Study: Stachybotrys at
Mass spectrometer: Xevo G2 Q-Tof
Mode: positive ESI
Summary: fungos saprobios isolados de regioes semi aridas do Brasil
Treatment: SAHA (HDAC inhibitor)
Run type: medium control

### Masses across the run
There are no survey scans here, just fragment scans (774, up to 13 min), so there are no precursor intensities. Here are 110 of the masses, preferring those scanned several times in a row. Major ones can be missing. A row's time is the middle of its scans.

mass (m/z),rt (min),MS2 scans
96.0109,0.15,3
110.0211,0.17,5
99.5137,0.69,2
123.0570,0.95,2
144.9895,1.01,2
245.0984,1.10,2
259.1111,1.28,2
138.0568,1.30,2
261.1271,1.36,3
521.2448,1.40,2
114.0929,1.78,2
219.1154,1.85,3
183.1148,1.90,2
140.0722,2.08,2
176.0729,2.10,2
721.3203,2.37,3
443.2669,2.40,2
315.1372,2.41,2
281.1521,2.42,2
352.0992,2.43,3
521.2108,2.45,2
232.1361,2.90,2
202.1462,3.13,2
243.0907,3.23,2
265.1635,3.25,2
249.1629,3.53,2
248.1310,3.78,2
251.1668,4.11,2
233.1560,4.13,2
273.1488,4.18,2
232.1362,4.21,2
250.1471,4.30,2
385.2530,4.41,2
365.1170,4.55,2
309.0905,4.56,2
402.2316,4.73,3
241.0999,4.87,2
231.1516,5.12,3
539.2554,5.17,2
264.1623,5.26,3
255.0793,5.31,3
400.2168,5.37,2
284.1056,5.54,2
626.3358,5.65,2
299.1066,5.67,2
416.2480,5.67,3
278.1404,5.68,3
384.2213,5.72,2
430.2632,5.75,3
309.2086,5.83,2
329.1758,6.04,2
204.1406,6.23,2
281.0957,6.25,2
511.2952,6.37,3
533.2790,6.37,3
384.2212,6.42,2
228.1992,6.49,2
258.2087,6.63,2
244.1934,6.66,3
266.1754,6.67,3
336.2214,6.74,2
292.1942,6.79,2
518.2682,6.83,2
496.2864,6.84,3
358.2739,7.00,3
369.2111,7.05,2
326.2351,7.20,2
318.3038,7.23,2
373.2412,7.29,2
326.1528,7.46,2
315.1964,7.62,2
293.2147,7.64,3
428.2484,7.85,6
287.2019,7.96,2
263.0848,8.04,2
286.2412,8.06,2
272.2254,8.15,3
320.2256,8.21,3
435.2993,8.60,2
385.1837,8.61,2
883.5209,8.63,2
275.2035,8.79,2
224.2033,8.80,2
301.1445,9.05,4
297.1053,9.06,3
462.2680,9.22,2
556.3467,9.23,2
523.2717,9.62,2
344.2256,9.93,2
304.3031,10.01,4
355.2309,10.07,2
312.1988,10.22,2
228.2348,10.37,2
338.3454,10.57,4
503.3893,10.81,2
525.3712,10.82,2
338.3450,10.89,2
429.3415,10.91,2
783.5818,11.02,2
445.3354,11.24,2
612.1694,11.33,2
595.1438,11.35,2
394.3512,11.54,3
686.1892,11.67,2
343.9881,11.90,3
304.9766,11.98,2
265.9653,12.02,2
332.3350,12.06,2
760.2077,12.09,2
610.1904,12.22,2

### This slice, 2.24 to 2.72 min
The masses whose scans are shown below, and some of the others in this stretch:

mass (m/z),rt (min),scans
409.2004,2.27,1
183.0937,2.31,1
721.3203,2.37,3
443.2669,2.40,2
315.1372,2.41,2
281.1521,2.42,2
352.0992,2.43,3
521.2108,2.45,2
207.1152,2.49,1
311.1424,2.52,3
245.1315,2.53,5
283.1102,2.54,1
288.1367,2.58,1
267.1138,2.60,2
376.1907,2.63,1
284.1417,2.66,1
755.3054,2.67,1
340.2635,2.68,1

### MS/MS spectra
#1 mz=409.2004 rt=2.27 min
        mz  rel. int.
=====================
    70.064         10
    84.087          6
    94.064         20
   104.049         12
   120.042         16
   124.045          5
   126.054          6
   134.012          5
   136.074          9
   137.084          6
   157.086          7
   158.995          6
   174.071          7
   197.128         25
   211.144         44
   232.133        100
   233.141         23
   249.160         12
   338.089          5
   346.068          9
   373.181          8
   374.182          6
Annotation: Tentative formulas, best first: C20H29N2O7+, score 0.13. By mass alone: 104.049 C7H6N+, 94.064 C6H8N+.

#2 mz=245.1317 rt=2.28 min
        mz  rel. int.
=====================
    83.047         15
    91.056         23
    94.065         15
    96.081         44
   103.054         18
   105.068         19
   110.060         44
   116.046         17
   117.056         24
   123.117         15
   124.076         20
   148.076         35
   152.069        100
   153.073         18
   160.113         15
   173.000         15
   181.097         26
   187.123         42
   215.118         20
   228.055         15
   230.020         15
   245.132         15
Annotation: Tentative composition C14H17N2O2+.

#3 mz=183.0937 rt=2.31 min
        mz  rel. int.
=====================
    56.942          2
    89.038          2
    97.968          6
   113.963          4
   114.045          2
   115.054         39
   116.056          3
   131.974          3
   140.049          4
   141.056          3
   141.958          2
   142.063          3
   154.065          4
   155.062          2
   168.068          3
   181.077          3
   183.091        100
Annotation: Tentatively Harman, Cc1nccc2c1[nH]c1ccccc12 or a related isomer (C12H10N2, [M+H]+). This scan alone may not settle the call.
Peaks: m/z 183.091 C12H11N2+ (precursor); m/z 154.065 C11H8N+ loss of CH3N; m/z 140.049 C10H6N+ loss of C2H5N; m/z 115.054 C9H7+ loss of C3H4N2; m/z 89.038 C7H5+ loss of C5H6N2
Chance of each structure for C12H10N2 [M+H]+: Harman, Cc1nccc2c1[nH]c1ccccc12 (0.23); other (0.77)

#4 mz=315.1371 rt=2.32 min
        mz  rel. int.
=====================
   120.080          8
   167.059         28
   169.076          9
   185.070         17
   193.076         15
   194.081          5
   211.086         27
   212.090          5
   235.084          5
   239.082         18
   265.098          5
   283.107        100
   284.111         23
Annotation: Likely formula C17H18N2O4 ([M+H]+, ion C17H19N2O4+). Class: Harmala alkaloids.
Peaks: m/z 283.107 C16H15N2O3+ loss of CH4O; m/z 265.098 C16H13N2O2+; m/z 239.082 C14H11N2O2+ loss of C3H8O2; m/z 211.086 C13H11N2O+ loss of C4H8O3; m/z 193.076 C13H9N2+ loss of C4H10O4; m/z 185.070 C11H9N2O+ loss of C6H10O3; m/z 169.076 C11H9N2+ loss of C6H10O4; m/z 167.059 C11H7N2+ loss of C6H12O4; m/z 120.080 C8H10N+ loss of C9H9NO4
Chance of each structure for C17H18N2O4 [M+H]+: COC(CC(=O)c1nccc2c1[nH]c1ccccc12)C(O)CO (in silico) (0.13); other (0.87)

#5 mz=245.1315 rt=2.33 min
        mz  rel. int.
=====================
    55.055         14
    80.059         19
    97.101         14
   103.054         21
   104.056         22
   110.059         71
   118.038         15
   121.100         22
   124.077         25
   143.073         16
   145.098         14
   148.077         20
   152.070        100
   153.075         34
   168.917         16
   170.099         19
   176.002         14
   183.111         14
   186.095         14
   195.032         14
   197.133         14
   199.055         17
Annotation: Tentative composition C14H17N2O2+.

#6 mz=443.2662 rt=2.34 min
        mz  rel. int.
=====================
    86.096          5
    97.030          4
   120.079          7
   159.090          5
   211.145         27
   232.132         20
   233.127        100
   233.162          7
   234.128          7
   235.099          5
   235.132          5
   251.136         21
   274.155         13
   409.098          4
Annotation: Composition C22H36N4NaO4+; not identified further. This scan alone may not settle the call.
Peaks: m/z 274.155 C15H20N3O2+ loss of C7H16NNaO2; m/z 251.136 C11H20N2NaO3+ loss of C11H16N2O; m/z 235.132 C14H19O3+; m/z 233.162 C12H22N2NaO+; m/z 159.090 C10H11N2+; m/z 120.079 C6H11NNa+; m/z 86.096 C5H12N+

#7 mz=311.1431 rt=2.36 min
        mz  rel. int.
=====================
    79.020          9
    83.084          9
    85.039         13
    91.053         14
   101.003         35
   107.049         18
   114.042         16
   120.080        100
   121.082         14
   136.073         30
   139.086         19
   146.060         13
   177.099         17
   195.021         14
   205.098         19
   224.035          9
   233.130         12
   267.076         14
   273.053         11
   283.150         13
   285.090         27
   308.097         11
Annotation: Tentative composition C18H19N2O3+. This scan alone may not settle the call.
Peaks: m/z 267.076 C15H11N2O3+ loss of C3H8; m/z 205.098 C11H13N2O2+ loss of C7H6O; m/z 146.060 C9H8NO+ loss of C9H11NO2; m/z 139.086 C7H11N2O+ loss of C11H8O2; m/z 120.080 C8H10N+ loss of C10H9NO3; m/z 107.049 C7H7O+; m/z 91.053 C7H7+; m/z 85.039 C3H5N2O+
Chance of each structure for C18H18N2O3 [M+H]+: cyclo(L-Tyr-Phe), O=C1NC(Cc2ccc(O)cc2)C(=O)NC1Cc1ccccc1 (0.26); other (0.74)

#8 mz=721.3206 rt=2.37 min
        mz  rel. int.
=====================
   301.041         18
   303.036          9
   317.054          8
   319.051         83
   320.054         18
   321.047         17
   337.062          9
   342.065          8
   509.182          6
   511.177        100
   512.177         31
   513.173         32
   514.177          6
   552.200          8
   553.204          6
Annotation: Tentative formulas, best first: C30H49N4O16+, score 0.10.

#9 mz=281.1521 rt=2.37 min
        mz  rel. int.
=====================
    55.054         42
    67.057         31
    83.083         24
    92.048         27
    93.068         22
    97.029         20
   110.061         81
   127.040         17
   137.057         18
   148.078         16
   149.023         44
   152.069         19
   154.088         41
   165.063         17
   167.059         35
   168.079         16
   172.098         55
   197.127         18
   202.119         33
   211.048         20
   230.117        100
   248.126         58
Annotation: Tentative composition C14H21N2O4+.

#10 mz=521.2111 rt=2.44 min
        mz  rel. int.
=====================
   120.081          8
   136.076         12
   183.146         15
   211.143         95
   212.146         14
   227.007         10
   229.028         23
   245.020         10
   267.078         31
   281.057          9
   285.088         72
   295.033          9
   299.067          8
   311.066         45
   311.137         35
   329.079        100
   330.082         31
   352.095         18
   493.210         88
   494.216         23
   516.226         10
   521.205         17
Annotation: Precursor loses CO to 493.210. By mass alone: 136.076 C8H10NO+, 120.081 C8H10N+.

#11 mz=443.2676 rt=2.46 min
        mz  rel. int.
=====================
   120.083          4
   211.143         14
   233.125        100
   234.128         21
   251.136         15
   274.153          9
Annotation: Composition C22H36N4NaO4+; not identified further.
Peaks: m/z 251.136 C11H20N2NaO3+ loss of C11H16N2O; m/z 211.143 C11H19N2O2+

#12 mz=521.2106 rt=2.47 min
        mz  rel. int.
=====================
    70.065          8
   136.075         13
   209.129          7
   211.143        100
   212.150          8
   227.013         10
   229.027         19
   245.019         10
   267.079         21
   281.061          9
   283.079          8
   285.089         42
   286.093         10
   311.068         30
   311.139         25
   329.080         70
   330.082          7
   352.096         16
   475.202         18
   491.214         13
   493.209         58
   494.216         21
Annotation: Tentative formulas, best first: C32H29N2O5+, score 0.18. Precursor loses CO to 493.209, CH2O2 to 475.202. By mass alone: 70.065 C4H8N+.

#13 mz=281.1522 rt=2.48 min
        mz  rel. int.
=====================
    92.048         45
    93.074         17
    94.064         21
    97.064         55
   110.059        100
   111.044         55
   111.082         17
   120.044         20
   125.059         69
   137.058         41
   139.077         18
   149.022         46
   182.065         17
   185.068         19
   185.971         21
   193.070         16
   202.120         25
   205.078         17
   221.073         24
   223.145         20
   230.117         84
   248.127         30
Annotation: Tentative formulas, best first: C14H21N2O4+, score 0.44. By mass alone: 111.044 C6H7O2+.

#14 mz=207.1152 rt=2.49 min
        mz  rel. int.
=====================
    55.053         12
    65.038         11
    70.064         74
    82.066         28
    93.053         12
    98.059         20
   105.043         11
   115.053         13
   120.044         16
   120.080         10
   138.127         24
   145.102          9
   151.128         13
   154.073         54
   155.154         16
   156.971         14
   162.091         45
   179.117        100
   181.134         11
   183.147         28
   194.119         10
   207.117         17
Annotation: Likely formula C11H14N2O2 ([M+H]+, ion C11H15N2O2+).
Peaks: m/z 179.117 C10H15N2O+ loss of CO; m/z 162.091 C10H12NO+ loss of CH3NO; m/z 154.073 C7H10N2O2+•; m/z 120.080 C8H10N+ loss of C3H5NO2; m/z 120.044 C7H6NO+ loss of C4H9NO; m/z 115.053 C9H7+ loss of C2H8N2O2; m/z 105.043 C6H5N2+ loss of C5H10O2; m/z 98.059 C5H8NO+ loss of C6H7NO; m/z 82.066 C5H8N+ loss of C6H7NO2; m/z 70.064 C4H8N+ loss of C7H7NO2; m/z 65.038 C5H5+ loss of C6H10N2O2; m/z 55.053 C4H7+ loss of C7H8N2O2

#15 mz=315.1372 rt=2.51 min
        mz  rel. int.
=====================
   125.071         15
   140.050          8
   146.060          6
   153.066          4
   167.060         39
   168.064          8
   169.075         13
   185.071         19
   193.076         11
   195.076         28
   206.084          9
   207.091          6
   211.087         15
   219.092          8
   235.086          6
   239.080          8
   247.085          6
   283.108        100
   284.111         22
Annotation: Likely formula C17H18N2O4 ([M+H]+, ion C17H19N2O4+). Class: Harmala alkaloids.
Peaks: m/z 283.108 C16H15N2O3+ loss of CH4O; m/z 247.085 C16H11N2O+; m/z 239.080 C14H11N2O2+ loss of C3H8O2; m/z 235.086 C15H11N2O+; m/z 219.092 C15H11N2+; m/z 211.087 C13H11N2O+ loss of C4H8O3; m/z 207.091 C14H11N2+ loss of C3H8O4; m/z 195.076 C9H11N2O3+ loss of C8H8O; m/z 193.076 C13H9N2+ loss of C4H10O4; m/z 185.071 C11H9N2O+ loss of C6H10O3; m/z 169.075 C11H9N2+ loss of C6H10O4; m/z 167.060 C11H7N2+ loss of C6H12O4; m/z 153.066 C7H9N2O2+ loss of C10H10O2; m/z 146.060 C9H8NO+ loss of C8H11NO3; m/z 140.050 C10H6N+ loss of C7H13NO4; m/z 125.071 C6H9N2O+ loss of C11H10O3

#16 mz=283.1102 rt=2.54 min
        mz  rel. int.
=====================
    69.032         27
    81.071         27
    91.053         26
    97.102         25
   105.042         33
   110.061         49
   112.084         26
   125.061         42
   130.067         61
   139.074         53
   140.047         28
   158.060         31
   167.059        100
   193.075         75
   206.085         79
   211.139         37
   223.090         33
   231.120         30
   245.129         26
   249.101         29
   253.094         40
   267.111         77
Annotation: Likely formula C16H14N2O3 ([M+H]+, ion C16H15N2O3+).

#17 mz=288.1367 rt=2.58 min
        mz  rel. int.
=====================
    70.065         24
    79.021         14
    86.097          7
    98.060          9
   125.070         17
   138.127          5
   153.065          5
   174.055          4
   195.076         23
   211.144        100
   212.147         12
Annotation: By mass alone: 86.097 C5H12N+, 70.065 C4H8N+. Commonly read as 70.065 (proline immonium), though other structures fit.

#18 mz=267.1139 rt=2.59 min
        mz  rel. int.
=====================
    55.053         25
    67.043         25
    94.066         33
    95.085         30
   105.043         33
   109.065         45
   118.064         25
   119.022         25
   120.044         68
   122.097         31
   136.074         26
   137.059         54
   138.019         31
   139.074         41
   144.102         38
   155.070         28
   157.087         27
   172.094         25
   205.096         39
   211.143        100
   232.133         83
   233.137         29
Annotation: By mass alone: 144.102 C7H14NO2+, 109.065 C7H9O+, 95.085 C7H11+.

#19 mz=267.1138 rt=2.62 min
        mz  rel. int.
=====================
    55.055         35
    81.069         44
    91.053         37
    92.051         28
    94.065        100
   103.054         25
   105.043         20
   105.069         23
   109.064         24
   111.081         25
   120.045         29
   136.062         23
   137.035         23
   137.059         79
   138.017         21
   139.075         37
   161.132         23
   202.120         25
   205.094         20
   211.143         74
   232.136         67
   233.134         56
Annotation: [M+Na]+ of C14H16N2O2; best candidate, uncertain: Etomidate, CCOC(=O)c1cncn1C(C)c1ccccc1.

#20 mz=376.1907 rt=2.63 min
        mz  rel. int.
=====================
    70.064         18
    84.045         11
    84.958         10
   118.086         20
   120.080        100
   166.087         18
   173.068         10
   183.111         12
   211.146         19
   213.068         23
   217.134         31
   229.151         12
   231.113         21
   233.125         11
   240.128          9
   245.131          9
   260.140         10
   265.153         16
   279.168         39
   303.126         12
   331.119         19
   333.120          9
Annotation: By mass alone: 120.080 C8H10N+, 118.086 C5H12NO2+, 84.045 C4H6NO+. Commonly read as 120.080 (phenylalanine immonium), though other structures fit.

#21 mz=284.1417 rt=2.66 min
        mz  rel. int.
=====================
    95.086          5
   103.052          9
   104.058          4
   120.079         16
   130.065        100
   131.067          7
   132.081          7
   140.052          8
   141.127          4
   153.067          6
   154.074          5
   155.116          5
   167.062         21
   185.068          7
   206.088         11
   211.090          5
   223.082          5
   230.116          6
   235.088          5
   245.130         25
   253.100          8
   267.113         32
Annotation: Likely formula C16H17N3O2 ([M+H]+, ion C16H18N3O2+).
Peaks: m/z 267.113 C16H15N2O2+ loss of NH3; m/z 235.088 C15H11N2O+; m/z 230.116 C14H16NO2+ loss of C2H2N2; m/z 132.081 C9H10N+ loss of C7H8N2O2; m/z 130.065 C9H8N+ loss of C7H10N2O2; m/z 95.086 C7H11+ loss of C9H7N3O2

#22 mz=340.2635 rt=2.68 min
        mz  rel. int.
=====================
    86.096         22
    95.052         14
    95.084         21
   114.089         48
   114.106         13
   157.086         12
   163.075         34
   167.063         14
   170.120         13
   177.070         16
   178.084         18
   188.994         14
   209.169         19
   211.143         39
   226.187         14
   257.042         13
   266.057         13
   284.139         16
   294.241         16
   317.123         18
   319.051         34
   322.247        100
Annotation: Tentative composition C18H34N3O3+. This scan alone may not settle the call.

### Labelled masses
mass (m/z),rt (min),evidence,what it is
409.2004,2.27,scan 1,unknown
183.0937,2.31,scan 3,"tentatively Harman or an isomer, C12H10N2 [M+H]+"
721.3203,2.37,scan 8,unknown
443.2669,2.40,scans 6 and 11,probably C22H36N4NaO4+
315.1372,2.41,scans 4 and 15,probably C17H18N2O4 [M+H]+
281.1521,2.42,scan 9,tentatively C14H21N2O4+
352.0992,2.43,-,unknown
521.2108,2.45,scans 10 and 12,unknown
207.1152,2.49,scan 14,probably C11H14N2O2 [M+H]+
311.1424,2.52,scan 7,tentatively C18H19N2O3+
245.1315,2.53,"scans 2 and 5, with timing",probably [M+H]+ of the molecule that gives 267.1138 (tentatively Etomidate)
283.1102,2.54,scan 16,probably C16H14N2O3 [M+H]+
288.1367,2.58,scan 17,unknown
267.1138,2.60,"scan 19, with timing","tentatively Etomidate, C14H16N2O2 [M+Na]+, though it may just be [M+H-NH3]+ of the molecule that gives 284.1417 (C16H17N3O2)"
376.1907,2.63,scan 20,unknown
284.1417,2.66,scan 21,probably C16H17N3O2 [M+H]+
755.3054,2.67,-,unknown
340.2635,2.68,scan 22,tentatively C18H34N3O3+

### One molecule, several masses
- At 2.60 min, 2 masses probably come from one molecule, tentatively Etomidate (C14H16N2O2): 267.1138 [M+Na]+ and 245.1315 [M+H]+.